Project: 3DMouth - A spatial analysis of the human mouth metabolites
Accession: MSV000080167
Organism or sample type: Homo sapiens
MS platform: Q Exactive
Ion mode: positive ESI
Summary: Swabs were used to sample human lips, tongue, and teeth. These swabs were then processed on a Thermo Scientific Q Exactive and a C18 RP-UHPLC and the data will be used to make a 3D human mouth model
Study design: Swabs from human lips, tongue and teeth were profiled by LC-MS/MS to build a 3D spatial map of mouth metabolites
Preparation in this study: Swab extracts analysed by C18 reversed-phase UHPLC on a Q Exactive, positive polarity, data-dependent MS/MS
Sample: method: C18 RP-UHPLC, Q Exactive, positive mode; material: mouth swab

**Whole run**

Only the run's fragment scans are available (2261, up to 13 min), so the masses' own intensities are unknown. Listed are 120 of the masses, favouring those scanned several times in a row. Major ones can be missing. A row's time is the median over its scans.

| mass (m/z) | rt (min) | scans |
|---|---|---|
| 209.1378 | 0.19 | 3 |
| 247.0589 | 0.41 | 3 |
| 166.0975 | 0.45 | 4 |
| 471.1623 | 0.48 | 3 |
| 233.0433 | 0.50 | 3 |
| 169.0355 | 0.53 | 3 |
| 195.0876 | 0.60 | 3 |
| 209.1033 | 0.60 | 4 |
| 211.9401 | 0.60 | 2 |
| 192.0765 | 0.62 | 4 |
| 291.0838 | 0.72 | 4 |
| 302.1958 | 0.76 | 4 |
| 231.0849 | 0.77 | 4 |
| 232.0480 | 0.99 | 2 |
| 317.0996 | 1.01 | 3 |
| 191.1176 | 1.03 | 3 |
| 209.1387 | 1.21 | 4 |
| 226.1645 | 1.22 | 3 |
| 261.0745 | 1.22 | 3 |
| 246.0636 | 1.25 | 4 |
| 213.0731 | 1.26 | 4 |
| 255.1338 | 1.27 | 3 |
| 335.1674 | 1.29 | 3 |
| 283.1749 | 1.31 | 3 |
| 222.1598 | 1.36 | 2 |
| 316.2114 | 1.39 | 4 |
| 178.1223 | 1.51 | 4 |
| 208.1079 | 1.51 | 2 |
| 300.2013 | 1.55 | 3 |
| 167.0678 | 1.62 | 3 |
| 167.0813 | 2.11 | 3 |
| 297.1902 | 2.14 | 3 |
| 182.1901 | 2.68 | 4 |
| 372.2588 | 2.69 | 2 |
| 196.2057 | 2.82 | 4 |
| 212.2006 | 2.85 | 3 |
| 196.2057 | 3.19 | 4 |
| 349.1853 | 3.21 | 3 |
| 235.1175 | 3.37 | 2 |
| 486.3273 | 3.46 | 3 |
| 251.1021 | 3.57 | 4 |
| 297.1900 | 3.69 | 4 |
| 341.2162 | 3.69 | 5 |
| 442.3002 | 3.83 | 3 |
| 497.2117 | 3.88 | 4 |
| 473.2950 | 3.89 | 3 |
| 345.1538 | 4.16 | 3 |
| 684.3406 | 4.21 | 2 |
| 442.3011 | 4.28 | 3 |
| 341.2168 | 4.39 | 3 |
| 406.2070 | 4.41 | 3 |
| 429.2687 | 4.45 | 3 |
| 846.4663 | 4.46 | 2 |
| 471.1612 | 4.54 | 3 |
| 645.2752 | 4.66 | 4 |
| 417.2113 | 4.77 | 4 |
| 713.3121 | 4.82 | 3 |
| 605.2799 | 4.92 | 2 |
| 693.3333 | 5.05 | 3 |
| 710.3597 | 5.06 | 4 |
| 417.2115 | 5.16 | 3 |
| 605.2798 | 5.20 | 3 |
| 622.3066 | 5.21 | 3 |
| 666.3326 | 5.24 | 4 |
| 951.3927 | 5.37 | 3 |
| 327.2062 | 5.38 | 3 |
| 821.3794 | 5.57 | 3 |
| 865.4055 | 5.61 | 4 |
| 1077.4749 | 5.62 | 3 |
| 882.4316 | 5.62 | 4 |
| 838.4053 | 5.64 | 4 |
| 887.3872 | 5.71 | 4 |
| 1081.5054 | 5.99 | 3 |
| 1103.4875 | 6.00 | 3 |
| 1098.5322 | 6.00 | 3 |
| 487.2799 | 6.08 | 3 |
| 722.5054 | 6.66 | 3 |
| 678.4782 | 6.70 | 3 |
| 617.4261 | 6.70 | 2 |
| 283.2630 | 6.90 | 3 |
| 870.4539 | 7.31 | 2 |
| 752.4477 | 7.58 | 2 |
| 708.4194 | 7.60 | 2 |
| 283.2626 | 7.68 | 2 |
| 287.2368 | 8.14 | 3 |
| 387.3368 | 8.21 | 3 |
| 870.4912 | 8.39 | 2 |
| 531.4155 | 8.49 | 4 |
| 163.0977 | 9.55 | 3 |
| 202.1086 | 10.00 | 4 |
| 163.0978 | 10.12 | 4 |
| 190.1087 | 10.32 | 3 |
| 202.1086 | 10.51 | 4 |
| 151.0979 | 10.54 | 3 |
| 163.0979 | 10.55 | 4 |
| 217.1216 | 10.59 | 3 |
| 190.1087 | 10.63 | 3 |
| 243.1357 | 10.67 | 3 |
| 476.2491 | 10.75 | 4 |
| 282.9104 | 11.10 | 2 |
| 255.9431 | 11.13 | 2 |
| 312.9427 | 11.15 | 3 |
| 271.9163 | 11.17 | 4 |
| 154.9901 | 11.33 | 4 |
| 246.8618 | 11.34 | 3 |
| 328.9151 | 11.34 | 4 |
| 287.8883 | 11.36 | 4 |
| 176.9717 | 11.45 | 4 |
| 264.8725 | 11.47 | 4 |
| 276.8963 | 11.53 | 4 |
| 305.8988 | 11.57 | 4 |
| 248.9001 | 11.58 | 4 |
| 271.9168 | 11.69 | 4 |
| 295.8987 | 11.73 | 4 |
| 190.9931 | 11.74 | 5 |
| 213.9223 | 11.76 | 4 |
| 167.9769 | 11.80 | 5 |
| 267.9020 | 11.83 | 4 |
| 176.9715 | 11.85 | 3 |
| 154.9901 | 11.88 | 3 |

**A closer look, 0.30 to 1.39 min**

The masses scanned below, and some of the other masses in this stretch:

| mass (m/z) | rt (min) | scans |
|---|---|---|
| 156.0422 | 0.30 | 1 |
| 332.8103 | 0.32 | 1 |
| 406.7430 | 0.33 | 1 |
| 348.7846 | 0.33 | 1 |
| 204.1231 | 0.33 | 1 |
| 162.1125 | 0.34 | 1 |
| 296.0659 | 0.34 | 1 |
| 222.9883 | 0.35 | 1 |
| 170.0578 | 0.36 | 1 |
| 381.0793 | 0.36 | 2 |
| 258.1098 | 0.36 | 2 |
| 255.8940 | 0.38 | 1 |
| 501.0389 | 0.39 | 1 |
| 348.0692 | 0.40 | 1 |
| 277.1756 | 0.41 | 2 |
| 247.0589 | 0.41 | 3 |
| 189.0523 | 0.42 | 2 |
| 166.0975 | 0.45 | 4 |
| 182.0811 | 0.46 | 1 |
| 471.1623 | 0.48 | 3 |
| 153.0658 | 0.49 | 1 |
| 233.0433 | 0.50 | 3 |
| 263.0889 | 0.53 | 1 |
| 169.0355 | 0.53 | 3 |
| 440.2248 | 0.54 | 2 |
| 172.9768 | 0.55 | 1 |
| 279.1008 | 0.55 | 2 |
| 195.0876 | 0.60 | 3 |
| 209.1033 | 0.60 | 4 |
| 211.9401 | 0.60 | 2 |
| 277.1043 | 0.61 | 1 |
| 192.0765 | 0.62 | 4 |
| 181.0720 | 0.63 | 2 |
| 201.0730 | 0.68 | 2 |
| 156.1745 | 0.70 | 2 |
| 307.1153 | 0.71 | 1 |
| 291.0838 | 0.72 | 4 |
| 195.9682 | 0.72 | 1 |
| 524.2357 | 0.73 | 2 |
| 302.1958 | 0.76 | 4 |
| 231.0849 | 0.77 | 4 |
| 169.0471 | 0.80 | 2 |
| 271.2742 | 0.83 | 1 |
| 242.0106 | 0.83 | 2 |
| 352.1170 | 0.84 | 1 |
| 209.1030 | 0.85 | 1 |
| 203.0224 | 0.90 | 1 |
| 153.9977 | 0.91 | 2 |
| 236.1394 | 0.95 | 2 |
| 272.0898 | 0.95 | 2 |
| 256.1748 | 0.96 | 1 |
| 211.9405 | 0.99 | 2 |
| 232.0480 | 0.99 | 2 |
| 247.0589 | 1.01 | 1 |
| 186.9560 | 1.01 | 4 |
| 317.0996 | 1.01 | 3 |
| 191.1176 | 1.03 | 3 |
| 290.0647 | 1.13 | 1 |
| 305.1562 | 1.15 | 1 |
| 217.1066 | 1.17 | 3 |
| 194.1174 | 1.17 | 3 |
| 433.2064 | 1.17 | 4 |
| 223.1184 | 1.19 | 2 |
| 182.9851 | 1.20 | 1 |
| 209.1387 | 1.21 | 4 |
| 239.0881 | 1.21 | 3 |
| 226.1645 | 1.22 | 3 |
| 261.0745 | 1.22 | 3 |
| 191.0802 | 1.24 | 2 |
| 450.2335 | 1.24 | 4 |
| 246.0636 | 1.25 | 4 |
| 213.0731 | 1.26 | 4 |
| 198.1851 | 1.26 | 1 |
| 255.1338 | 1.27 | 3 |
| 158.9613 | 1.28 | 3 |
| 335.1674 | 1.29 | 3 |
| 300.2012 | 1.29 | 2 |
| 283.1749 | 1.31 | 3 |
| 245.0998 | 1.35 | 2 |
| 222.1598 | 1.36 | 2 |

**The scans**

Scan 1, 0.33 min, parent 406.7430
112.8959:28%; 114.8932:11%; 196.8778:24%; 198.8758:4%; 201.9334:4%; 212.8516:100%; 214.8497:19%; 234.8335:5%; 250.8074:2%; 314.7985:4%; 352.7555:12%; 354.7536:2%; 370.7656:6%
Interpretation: Likely inorganic or metal-containing ion. Estimated probability 0.80.

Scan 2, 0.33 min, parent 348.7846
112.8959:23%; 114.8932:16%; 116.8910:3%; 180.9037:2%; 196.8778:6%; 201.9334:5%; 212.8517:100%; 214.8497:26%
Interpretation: Likely inorganic or metal-containing ion. Estimated probability 0.80.

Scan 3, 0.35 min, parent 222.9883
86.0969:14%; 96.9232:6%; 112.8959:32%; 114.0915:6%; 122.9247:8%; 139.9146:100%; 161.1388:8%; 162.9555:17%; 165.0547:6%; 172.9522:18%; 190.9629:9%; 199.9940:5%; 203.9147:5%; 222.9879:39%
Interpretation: Likely inorganic or metal-containing ion. Estimated probability 0.80.

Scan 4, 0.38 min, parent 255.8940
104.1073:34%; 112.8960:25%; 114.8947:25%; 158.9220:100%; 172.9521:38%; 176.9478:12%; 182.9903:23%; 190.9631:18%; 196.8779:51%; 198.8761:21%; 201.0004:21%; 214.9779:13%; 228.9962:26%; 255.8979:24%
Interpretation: Likely inorganic or metal-containing ion. Estimated probability 0.80.

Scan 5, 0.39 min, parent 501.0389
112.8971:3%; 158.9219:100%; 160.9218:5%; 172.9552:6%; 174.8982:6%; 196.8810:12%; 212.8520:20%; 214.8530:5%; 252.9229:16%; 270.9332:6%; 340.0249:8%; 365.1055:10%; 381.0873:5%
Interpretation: Likely inorganic or metal-containing ion. Estimated probability 0.80.

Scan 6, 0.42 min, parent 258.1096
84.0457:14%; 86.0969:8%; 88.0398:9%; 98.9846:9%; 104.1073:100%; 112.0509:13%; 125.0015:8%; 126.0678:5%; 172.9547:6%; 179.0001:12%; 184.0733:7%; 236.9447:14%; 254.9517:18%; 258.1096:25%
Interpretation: Ion formula probably C8H21NO6P+. Estimated probability 0.90. Likely class: Glycerophospholipids.
Peak assignments:
- m/z 86.0969 C5H12N+
- m/z 88.0398 C3H6NO2+
- m/z 98.9846 H4O4P+
- m/z 104.1073 C5H14NO+
- m/z 184.0733 C5H15NO4P+ (loss of C3H6O2)
- m/z 258.1096 precursor

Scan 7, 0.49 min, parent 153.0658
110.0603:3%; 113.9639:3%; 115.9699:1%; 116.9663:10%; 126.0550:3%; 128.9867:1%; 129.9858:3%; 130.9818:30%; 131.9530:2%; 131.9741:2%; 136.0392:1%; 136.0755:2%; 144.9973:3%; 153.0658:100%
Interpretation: C7H9N2O2+; most likely C7H8N2O2 as [M+H]+. No structure assigned.

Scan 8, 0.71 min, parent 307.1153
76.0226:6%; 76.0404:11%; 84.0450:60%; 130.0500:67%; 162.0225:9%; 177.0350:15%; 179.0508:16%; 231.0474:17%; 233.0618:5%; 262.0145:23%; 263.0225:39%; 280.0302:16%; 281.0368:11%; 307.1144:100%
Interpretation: Small ions: 130.0500 C5H8NO3+, 84.0450 C4H6NO+. Possible markers: 84.0450 (glutamate or glutamine fragment). Formula: undetermined. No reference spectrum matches.

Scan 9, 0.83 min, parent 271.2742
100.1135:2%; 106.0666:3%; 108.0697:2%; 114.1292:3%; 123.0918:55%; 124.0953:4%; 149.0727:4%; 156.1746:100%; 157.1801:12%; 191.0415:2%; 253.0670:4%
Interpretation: Small ions: 156.1746 C10H22N+. Candidate ion formulas, none certain: C16H35N2O+, score 0.69. The first would be C16H34N2O as [M+H]+. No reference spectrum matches.

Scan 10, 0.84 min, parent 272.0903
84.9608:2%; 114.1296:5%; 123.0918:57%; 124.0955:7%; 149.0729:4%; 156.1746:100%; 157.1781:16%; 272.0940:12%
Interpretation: Small ions: 123.0918 C7H11N2+. Formula: undetermined. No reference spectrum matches.

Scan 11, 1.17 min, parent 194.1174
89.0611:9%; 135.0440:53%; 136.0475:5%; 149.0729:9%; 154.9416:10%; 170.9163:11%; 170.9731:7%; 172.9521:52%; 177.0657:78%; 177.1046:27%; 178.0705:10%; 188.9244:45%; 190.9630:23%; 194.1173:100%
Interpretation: The ion is C11H16NO2+. Much of the strong signal is not assigned to this ion.

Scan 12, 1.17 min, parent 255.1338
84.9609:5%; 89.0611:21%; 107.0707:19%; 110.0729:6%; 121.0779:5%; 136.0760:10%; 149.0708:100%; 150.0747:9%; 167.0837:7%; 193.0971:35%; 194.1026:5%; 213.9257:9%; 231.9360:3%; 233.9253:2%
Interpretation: Ion formula probably C12H19N2O4+. The call may need more than this one scan. Estimated probability 0.62.
Ranked candidates for C12H18N2O4 [M+H]+:
- Cc1ccc(NC(=O)OCCOCCO)cc1N: 0.10
- Cc1ccc(N)cc1NC(=O)OCCOCCO: 0.07
- not listed: 0.83
Peak assignments:
- m/z 107.0707 C4H11O3+
- m/z 136.0760 C8H10NO+
- m/z 149.0708 C8H9N2O+
- m/z 193.0971 C10H13N2O2+ (loss of C2H6O2)

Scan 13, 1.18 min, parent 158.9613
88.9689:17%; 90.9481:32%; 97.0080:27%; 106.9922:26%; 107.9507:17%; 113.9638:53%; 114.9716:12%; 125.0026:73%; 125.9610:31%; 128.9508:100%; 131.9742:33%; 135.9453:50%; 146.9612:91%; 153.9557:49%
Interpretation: Likely inorganic or metal-containing ion. Estimated probability 0.80.

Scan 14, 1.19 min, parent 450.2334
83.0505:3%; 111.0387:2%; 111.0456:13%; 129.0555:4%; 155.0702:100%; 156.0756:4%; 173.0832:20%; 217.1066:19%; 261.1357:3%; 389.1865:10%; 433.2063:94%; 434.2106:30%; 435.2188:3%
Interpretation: [M+NH4]+ of C20H32O10, probably 1,4,7,14,17,20-hexaoxacyclohexacosane-8,13,21,26-tetrone, O=C1CCCCC(=O)OCCOCCOC(=O)CCCCC(=O)OCCOCCO1. Estimated probability 0.74. Likely class: Carboxylic acids and derivatives.
Ranked candidates for C20H32O10 [M+NH4]+:
- 1,4,7,14,17,20-hexaoxacyclohexacosane-8,13,21,26-tetrone, O=C1CCCCC(=O)OCCOCCOC(=O)CCCCC(=O)OCCOCCO1: 0.74
- not listed: 0.26
Peak assignments:
- m/z 173.0832 C11H11NO+•
- m/z 217.1066 C10H17O5+
- m/z 433.2063 C20H33O10+ (loss of NH3)

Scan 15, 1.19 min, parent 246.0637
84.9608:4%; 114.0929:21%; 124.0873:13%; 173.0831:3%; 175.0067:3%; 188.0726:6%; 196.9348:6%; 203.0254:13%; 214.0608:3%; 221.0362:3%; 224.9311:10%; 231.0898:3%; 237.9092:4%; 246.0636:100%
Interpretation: Ion formula probably C10H13KN3O2+. This ion alone may not settle the call.

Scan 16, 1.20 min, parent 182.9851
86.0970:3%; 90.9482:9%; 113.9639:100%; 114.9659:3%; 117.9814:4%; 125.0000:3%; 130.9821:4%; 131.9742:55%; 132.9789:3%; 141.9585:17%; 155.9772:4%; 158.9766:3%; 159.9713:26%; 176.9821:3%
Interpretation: Likely inorganic or metal-containing ion. Estimated probability 0.80.

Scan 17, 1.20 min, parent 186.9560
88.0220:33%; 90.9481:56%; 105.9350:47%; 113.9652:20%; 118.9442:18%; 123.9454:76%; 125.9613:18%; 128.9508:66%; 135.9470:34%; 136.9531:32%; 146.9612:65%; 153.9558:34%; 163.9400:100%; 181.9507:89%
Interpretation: Likely inorganic or metal-containing ion. Estimated probability 0.80.

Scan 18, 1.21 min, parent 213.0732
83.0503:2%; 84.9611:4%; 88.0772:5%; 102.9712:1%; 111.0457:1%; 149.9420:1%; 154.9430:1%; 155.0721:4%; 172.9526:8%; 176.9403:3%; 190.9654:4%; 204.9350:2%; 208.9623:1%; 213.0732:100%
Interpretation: Ion formula probably C8H14NaO5+. A better scan would help confirm this.

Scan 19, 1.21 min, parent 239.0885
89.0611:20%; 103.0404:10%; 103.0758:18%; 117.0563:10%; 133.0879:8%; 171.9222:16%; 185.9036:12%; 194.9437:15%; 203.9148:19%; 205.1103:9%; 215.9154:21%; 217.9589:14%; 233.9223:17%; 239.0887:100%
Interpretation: Ion formula probably C10H16NaO5+. This ion alone may not settle the call.

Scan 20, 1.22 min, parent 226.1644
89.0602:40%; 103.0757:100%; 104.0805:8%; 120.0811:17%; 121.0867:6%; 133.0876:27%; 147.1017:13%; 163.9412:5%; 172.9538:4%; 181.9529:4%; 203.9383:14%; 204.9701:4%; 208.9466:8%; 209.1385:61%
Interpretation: [M+NH4]+ of C9H20O5, probably COCCOCCOCCOCCO. Estimated probability 0.81. Likely class: Organooxygen compounds.
Ranked candidates for C9H20O5 [M+NH4]+:
- COCCOCCOCCOCCO: 0.81
- not listed: 0.19
Peak assignments:
- m/z 89.0602 C4H9O2+
- m/z 103.0757 C5H11O2+
- m/z 147.1017 C7H15O3+
- m/z 209.1385 C9H21O5+ (loss of NH3)

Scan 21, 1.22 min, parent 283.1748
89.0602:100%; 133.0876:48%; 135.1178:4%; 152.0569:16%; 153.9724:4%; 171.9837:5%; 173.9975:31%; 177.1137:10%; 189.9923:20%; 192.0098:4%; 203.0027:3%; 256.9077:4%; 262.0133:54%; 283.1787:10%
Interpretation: The ion is C12H27O7+. A better scan would help confirm this. Much of the strong signal is not assigned to this ion.

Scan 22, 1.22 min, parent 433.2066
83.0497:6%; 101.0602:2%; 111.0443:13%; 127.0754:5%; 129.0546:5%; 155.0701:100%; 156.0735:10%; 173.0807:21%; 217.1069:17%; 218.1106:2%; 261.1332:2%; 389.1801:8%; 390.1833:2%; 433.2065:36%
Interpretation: [M+H]+ of C20H32O10; best candidate, uncertain: 1,4,7,14,17,20-hexaoxacyclohexacosane-8,13,21,26-tetrone, O=C1CCCCC(=O)OCCOCCOC(=O)CCCCC(=O)OCCOCCO1. Estimated probability 0.67. Likely class: Carboxylic acids and derivatives.
Ranked candidates for C20H32O10 [M+H]+:
- 1,4,7,14,17,20-hexaoxacyclohexacosane-8,13,21,26-tetrone, O=C1CCCCC(=O)OCCOCCOC(=O)CCCCC(=O)OCCOCCO1: 0.67
- not listed: 0.33
Peak assignments:
- m/z 83.0497 C5H7O+
- m/z 111.0443 C6H7O2+
- m/z 127.0754 C7H11O2+
- m/z 129.0546 C6H9O3+
- m/z 173.0807 C8H13O4+
- m/z 217.1069 C10H17O5+
- m/z 389.1801 C18H29O9+ (loss of C2H4O)
- m/z 433.2065 precursor

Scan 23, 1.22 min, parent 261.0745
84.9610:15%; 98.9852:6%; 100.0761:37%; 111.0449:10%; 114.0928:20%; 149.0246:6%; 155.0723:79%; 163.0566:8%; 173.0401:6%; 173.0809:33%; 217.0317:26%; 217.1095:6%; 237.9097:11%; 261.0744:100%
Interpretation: Small ions: 111.0449 C6H7O2+, 100.0761 C5H10NO+. Formula: undetermined. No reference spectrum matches.

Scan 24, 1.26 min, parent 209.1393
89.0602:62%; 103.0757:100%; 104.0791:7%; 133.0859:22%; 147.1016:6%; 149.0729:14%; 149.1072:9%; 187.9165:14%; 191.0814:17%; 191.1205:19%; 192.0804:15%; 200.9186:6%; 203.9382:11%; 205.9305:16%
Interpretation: Comes out with scan 20, and the two masses fit one molecule, C9H20O5, as [M+NH4]+ there and [M+H]+ here. [M+H]+ of C9H20O5, probably COCCOCCOCCOCCO. Estimated probability 0.74. Likely class: Organooxygen compounds.
Ranked candidates for C9H20O5 [M+H]+:
- COCCOCCOCCOCCO: 0.74
- not listed: 0.26
Peak assignments:
- m/z 89.0602 C4H9O2+
- m/z 103.0757 C5H11O2+
- m/z 147.1016 C7H15O3+ (loss of C2H6O2)

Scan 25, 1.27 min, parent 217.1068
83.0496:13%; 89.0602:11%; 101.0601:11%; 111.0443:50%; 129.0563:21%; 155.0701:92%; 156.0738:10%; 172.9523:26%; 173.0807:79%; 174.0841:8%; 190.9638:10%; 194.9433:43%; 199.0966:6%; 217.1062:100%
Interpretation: [M+H]+ of C10H16O5, probably Lactone G (AA-DEG), O=C1CCCCC(=O)OCCOCCO1. A better scan would help confirm this. Estimated probability 0.70.
Ranked candidates for C10H16O5 [M+H]+:
- Lactone G (AA-DEG), O=C1CCCCC(=O)OCCOCCO1: 0.70
- not listed: 0.30
Peak assignments:
- m/z 83.0496 C5H7O+
- m/z 89.0602 C4H9O2+
- m/z 101.0601 C5H9O2+
- m/z 111.0443 C6H7O2+
- m/z 173.0807 C8H13O4+ (loss of C2H4O)
- m/z 199.0966 C10H15O4+ (loss of H2O)
- m/z 217.1062 precursor

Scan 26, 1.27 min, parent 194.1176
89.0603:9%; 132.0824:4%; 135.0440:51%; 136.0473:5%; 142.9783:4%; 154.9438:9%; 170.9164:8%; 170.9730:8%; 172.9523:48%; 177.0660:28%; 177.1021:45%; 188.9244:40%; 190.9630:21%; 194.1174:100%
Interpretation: The ion is C11H16NO2+. Much of the strong signal is not assigned to this ion.

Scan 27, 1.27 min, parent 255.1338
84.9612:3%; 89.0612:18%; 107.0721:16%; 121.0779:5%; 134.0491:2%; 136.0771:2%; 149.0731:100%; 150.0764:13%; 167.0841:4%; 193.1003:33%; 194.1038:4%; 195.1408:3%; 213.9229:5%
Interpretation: Ion formula probably C12H19N2O4+. The call may need more than this one scan. Much of the strong signal is not assigned to this ion.

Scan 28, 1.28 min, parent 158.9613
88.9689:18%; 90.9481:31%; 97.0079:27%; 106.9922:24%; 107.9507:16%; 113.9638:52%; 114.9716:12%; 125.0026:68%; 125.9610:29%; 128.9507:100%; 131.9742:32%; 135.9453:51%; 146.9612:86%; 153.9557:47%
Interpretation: Likely salt cluster ion. Estimated probability 0.80.

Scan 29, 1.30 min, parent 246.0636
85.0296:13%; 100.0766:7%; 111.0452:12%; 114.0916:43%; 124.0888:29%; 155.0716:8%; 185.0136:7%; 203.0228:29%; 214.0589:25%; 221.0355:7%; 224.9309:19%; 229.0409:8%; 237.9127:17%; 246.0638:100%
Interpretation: Ion formula probably C10H13KN3O2+. This ion alone may not settle the call. Estimated probability 0.75.
Peak assignments:
- m/z 85.0296 C4H5O2+
- m/z 100.0766 C5H10NO+
- m/z 111.0452 C6H7O2+
- m/z 114.0916 C6H12NO+
- m/z 203.0228 C8H8KN2O2+ (loss of C2H5N)
- m/z 246.0638 precursor

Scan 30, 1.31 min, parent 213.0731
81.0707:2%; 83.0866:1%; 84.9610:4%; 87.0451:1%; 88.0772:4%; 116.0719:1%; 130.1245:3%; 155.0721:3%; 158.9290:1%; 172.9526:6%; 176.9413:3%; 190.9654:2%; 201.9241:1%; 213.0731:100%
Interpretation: Small ions: 87.0451 C4H7O2+, 83.0866 C6H11+, 81.0707 C6H9+. Formula: undetermined. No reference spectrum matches.

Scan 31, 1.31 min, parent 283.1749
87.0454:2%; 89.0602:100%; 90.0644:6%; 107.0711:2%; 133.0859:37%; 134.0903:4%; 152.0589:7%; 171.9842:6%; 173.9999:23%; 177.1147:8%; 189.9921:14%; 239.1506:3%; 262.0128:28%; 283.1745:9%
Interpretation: [M+H]+ of C12H26O7; best candidate, uncertain: Hexaethylene glycol, OCCOCCOCCOCCOCCOCCO. Estimated probability 0.69. Likely class: Organooxygen compounds.
Ranked candidates for C12H26O7 [M+H]+:
- Hexaethylene glycol, OCCOCCOCCOCCOCCOCCO: 0.69
- not listed: 0.31
Peak assignments:
- m/z 89.0602 C4H9O2+
- m/z 283.1745 precursor

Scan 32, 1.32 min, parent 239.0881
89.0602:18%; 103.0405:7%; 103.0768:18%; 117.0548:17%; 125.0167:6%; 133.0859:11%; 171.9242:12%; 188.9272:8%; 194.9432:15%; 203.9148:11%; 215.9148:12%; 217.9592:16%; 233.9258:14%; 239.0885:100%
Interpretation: Ion formula probably C10H16NaO5+. This ion alone may not settle the call.

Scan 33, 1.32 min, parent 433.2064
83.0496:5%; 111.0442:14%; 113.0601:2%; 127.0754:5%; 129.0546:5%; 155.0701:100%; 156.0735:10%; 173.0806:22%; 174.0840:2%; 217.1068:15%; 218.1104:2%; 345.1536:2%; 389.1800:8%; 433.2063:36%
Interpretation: [M+H]+ of C20H32O10; best candidate, uncertain: 1,4,7,14,17,20-hexaoxacyclohexacosane-8,13,21,26-tetrone, O=C1CCCCC(=O)OCCOCCOC(=O)CCCCC(=O)OCCOCCO1. Estimated probability 0.67. Likely class: Carboxylic acids and derivatives.
Ranked candidates for C20H32O10 [M+H]+:
- 1,4,7,14,17,20-hexaoxacyclohexacosane-8,13,21,26-tetrone, O=C1CCCCC(=O)OCCOCCOC(=O)CCCCC(=O)OCCOCCO1: 0.67
- not listed: 0.33
Peak assignments:
- m/z 83.0496 C5H7O+
- m/z 111.0442 C6H7O2+
- m/z 127.0754 C7H11O2+
- m/z 129.0546 C6H9O3+
- m/z 173.0806 C8H13O4+
- m/z 217.1068 C10H17O5+
- m/z 389.1800 C18H29O9+ (loss of C2H4O)
- m/z 433.2063 precursor

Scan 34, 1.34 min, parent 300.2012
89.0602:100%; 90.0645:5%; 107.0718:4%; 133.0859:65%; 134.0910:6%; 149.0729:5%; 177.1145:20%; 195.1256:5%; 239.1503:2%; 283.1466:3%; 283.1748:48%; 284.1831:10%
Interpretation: Appears at about the same time as scan 31, and together they fit one molecule, C12H26O7, as [M+H]+ there and [M+NH4]+ here. C12H26O7, seen as [M+NH4]+; assigned to Hexaethylene glycol, OCCOCCOCCOCCOCCOCCO. Estimated probability 0.93. Likely class: Organooxygen compounds.
Ranked candidates for C12H26O7 [M+NH4]+:
- Hexaethylene glycol, OCCOCCOCCOCCOCCOCCO: 0.93
- not listed: 0.07
Peak assignments:
- m/z 89.0602 C4H9O2+
- m/z 283.1748 C12H27O7+ (loss of NH3)

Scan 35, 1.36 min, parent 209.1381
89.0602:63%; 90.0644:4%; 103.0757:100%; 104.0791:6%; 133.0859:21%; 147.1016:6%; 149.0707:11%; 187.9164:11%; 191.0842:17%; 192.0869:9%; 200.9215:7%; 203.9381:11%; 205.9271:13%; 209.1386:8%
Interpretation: Appears at about the same time as scan 20, and together they fit one molecule, C9H20O5, as [M+NH4]+ there and [M+H]+ here. Tentatively COCCOCCOCCOCCO or a related isomer (C9H20O5, [M+H]+). Estimated probability 0.52. Likely class: Organooxygen compounds.
Ranked candidates for C9H20O5 [M+H]+:
- COCCOCCOCCOCCO: 0.34
- not listed: 0.66
Peak assignments:
- m/z 89.0602 C4H9O2+
- m/z 103.0757 C5H11O2+
- m/z 147.1016 C7H15O3+ (loss of C2H6O2)
- m/z 209.1386 precursor

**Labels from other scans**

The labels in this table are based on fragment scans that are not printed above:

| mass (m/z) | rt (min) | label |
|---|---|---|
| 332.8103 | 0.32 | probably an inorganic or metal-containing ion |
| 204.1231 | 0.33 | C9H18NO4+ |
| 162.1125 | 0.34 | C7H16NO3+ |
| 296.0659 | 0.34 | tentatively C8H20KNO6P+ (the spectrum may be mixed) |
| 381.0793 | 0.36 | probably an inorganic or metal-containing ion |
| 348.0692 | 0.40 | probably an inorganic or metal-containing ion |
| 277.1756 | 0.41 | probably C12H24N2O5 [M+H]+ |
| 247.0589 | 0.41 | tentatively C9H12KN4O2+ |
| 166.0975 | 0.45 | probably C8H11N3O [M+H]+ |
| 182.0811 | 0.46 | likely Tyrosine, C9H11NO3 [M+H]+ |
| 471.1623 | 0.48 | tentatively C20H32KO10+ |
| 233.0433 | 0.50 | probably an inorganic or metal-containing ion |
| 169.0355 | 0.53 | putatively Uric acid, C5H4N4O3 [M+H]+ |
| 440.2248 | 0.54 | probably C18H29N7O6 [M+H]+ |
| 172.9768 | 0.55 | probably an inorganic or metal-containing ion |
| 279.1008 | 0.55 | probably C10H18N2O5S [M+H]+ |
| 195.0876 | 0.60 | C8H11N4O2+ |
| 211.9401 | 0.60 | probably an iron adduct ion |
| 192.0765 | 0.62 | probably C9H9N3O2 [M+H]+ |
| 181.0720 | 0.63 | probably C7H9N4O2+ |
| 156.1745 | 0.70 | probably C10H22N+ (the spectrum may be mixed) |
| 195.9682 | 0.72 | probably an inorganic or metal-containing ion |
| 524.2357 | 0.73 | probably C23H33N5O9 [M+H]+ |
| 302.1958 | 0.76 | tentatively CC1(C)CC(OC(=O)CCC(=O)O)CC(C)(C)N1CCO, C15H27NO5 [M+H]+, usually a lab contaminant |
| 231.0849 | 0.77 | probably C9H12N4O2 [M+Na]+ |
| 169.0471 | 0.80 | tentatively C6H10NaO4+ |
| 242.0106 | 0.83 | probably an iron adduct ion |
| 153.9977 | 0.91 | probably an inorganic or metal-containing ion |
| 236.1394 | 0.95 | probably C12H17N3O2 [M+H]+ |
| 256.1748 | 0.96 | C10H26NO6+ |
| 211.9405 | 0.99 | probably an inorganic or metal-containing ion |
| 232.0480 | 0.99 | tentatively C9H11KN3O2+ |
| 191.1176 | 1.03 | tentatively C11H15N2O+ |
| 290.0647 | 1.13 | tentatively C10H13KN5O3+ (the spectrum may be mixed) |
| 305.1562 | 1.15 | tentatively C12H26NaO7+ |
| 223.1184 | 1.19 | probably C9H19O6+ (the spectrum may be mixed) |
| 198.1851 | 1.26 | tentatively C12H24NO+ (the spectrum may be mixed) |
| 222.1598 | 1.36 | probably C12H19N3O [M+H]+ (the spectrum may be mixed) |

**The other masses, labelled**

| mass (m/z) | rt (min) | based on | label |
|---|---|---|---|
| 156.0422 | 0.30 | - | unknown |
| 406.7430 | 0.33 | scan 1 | probably an inorganic or metal-containing ion |
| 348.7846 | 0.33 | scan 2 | probably an inorganic or metal-containing ion |
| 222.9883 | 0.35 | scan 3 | probably an inorganic or metal-containing ion |
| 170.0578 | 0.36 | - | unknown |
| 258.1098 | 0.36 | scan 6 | tentatively C8H21NO6P+ |
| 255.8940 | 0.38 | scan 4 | probably an inorganic or metal-containing ion |
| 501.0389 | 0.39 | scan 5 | probably an inorganic or metal-containing ion |
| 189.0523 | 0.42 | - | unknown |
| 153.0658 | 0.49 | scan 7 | probably C7H8N2O2 [M+H]+ |
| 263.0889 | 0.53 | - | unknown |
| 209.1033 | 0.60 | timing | probably [M+NH4]+ of the molecule that gives 192.0765 (C9H9N3O2) |
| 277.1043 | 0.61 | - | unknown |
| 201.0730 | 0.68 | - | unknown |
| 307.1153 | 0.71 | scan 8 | unknown |
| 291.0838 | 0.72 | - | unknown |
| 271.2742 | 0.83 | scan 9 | unknown |
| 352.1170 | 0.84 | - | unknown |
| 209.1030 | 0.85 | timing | probably [M+H]+ of the molecule that gives 231.0849 (C9H12N4O2) |
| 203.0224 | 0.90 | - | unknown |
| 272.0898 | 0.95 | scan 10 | unknown |
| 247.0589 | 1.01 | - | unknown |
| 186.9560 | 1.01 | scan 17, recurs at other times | probably an inorganic or metal-containing ion (perhaps background, or a peak's tail) |
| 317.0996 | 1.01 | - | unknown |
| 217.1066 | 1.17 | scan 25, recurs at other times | likely Lactone G (AA-DEG), C10H16O5 [M+H]+, usually a lab contaminant (perhaps background, or a peak's tail) |
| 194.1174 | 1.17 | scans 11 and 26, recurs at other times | probably C11H16NO2+ (the spectrum may be mixed) (perhaps background, or a peak's tail) |
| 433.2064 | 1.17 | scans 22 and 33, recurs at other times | tentatively 1,4,7,14,17,20-hexaoxacyclohexacosane-8,13,21,26-tetrone, C20H32O10 [M+H]+, usually a lab contaminant (perhaps background, or a peak's tail) |
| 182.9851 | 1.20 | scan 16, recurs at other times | probably an inorganic or metal-containing ion (perhaps background, or a peak's tail) |
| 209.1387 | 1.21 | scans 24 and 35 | likely COCCOCCOCCOCCO, C9H20O5 [M+H]+, usually a lab contaminant |
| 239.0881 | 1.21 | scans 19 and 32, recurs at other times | tentatively C10H16NaO5+ (perhaps background, or a peak's tail) |
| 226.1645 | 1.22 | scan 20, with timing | probably [M+NH4]+ of the molecule that gives 209.1387 (likely COCCOCCOCCOCCO), usually a lab contaminant |
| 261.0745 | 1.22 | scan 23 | unknown |
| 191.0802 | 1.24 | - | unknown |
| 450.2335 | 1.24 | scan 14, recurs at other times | likely 1,4,7,14,17,20-hexaoxacyclohexacosane-8,13,21,26-tetrone, C20H32O10 [M+NH4]+, usually a lab contaminant (perhaps background, or a peak's tail) |
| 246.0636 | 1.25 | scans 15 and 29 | tentatively C10H13KN3O2+ |
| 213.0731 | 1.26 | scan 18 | tentatively C8H14NaO5+ |
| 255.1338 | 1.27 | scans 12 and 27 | tentatively C12H19N2O4+ |
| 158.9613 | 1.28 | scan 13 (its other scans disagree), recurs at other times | probably an inorganic or metal-containing ion (perhaps background, or a peak's tail) |
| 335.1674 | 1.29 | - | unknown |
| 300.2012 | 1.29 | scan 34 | Hexaethylene glycol, C12H26O7 [M+NH4]+, usually a lab contaminant |
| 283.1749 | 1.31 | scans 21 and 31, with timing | probably [M+H]+ of the molecule that gives 300.2012 (Hexaethylene glycol), usually a lab contaminant |
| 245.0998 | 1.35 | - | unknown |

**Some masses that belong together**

- At 0.62 min, 2 masses probably come from one molecule, C9H9N3O2: 192.0765 [M+H]+ and 209.1033 [M+NH4]+.
- At 0.77 min, 2 masses probably come from one molecule, C9H12N4O2: 231.0849 [M+Na]+ and 209.1030 [M+H]+.
- At 1.21 min, 2 masses probably come from one molecule, likely COCCOCCOCCOCCO (C9H20O5), usually a lab contaminant: 209.1387 [M+H]+ and 226.1645 [M+NH4]+.
- At 1.29 min, 2 masses probably come from one molecule, Hexaethylene glycol (C12H26O7), usually a lab contaminant: 300.2012 [M+NH4]+ and 283.1749 [M+H]+.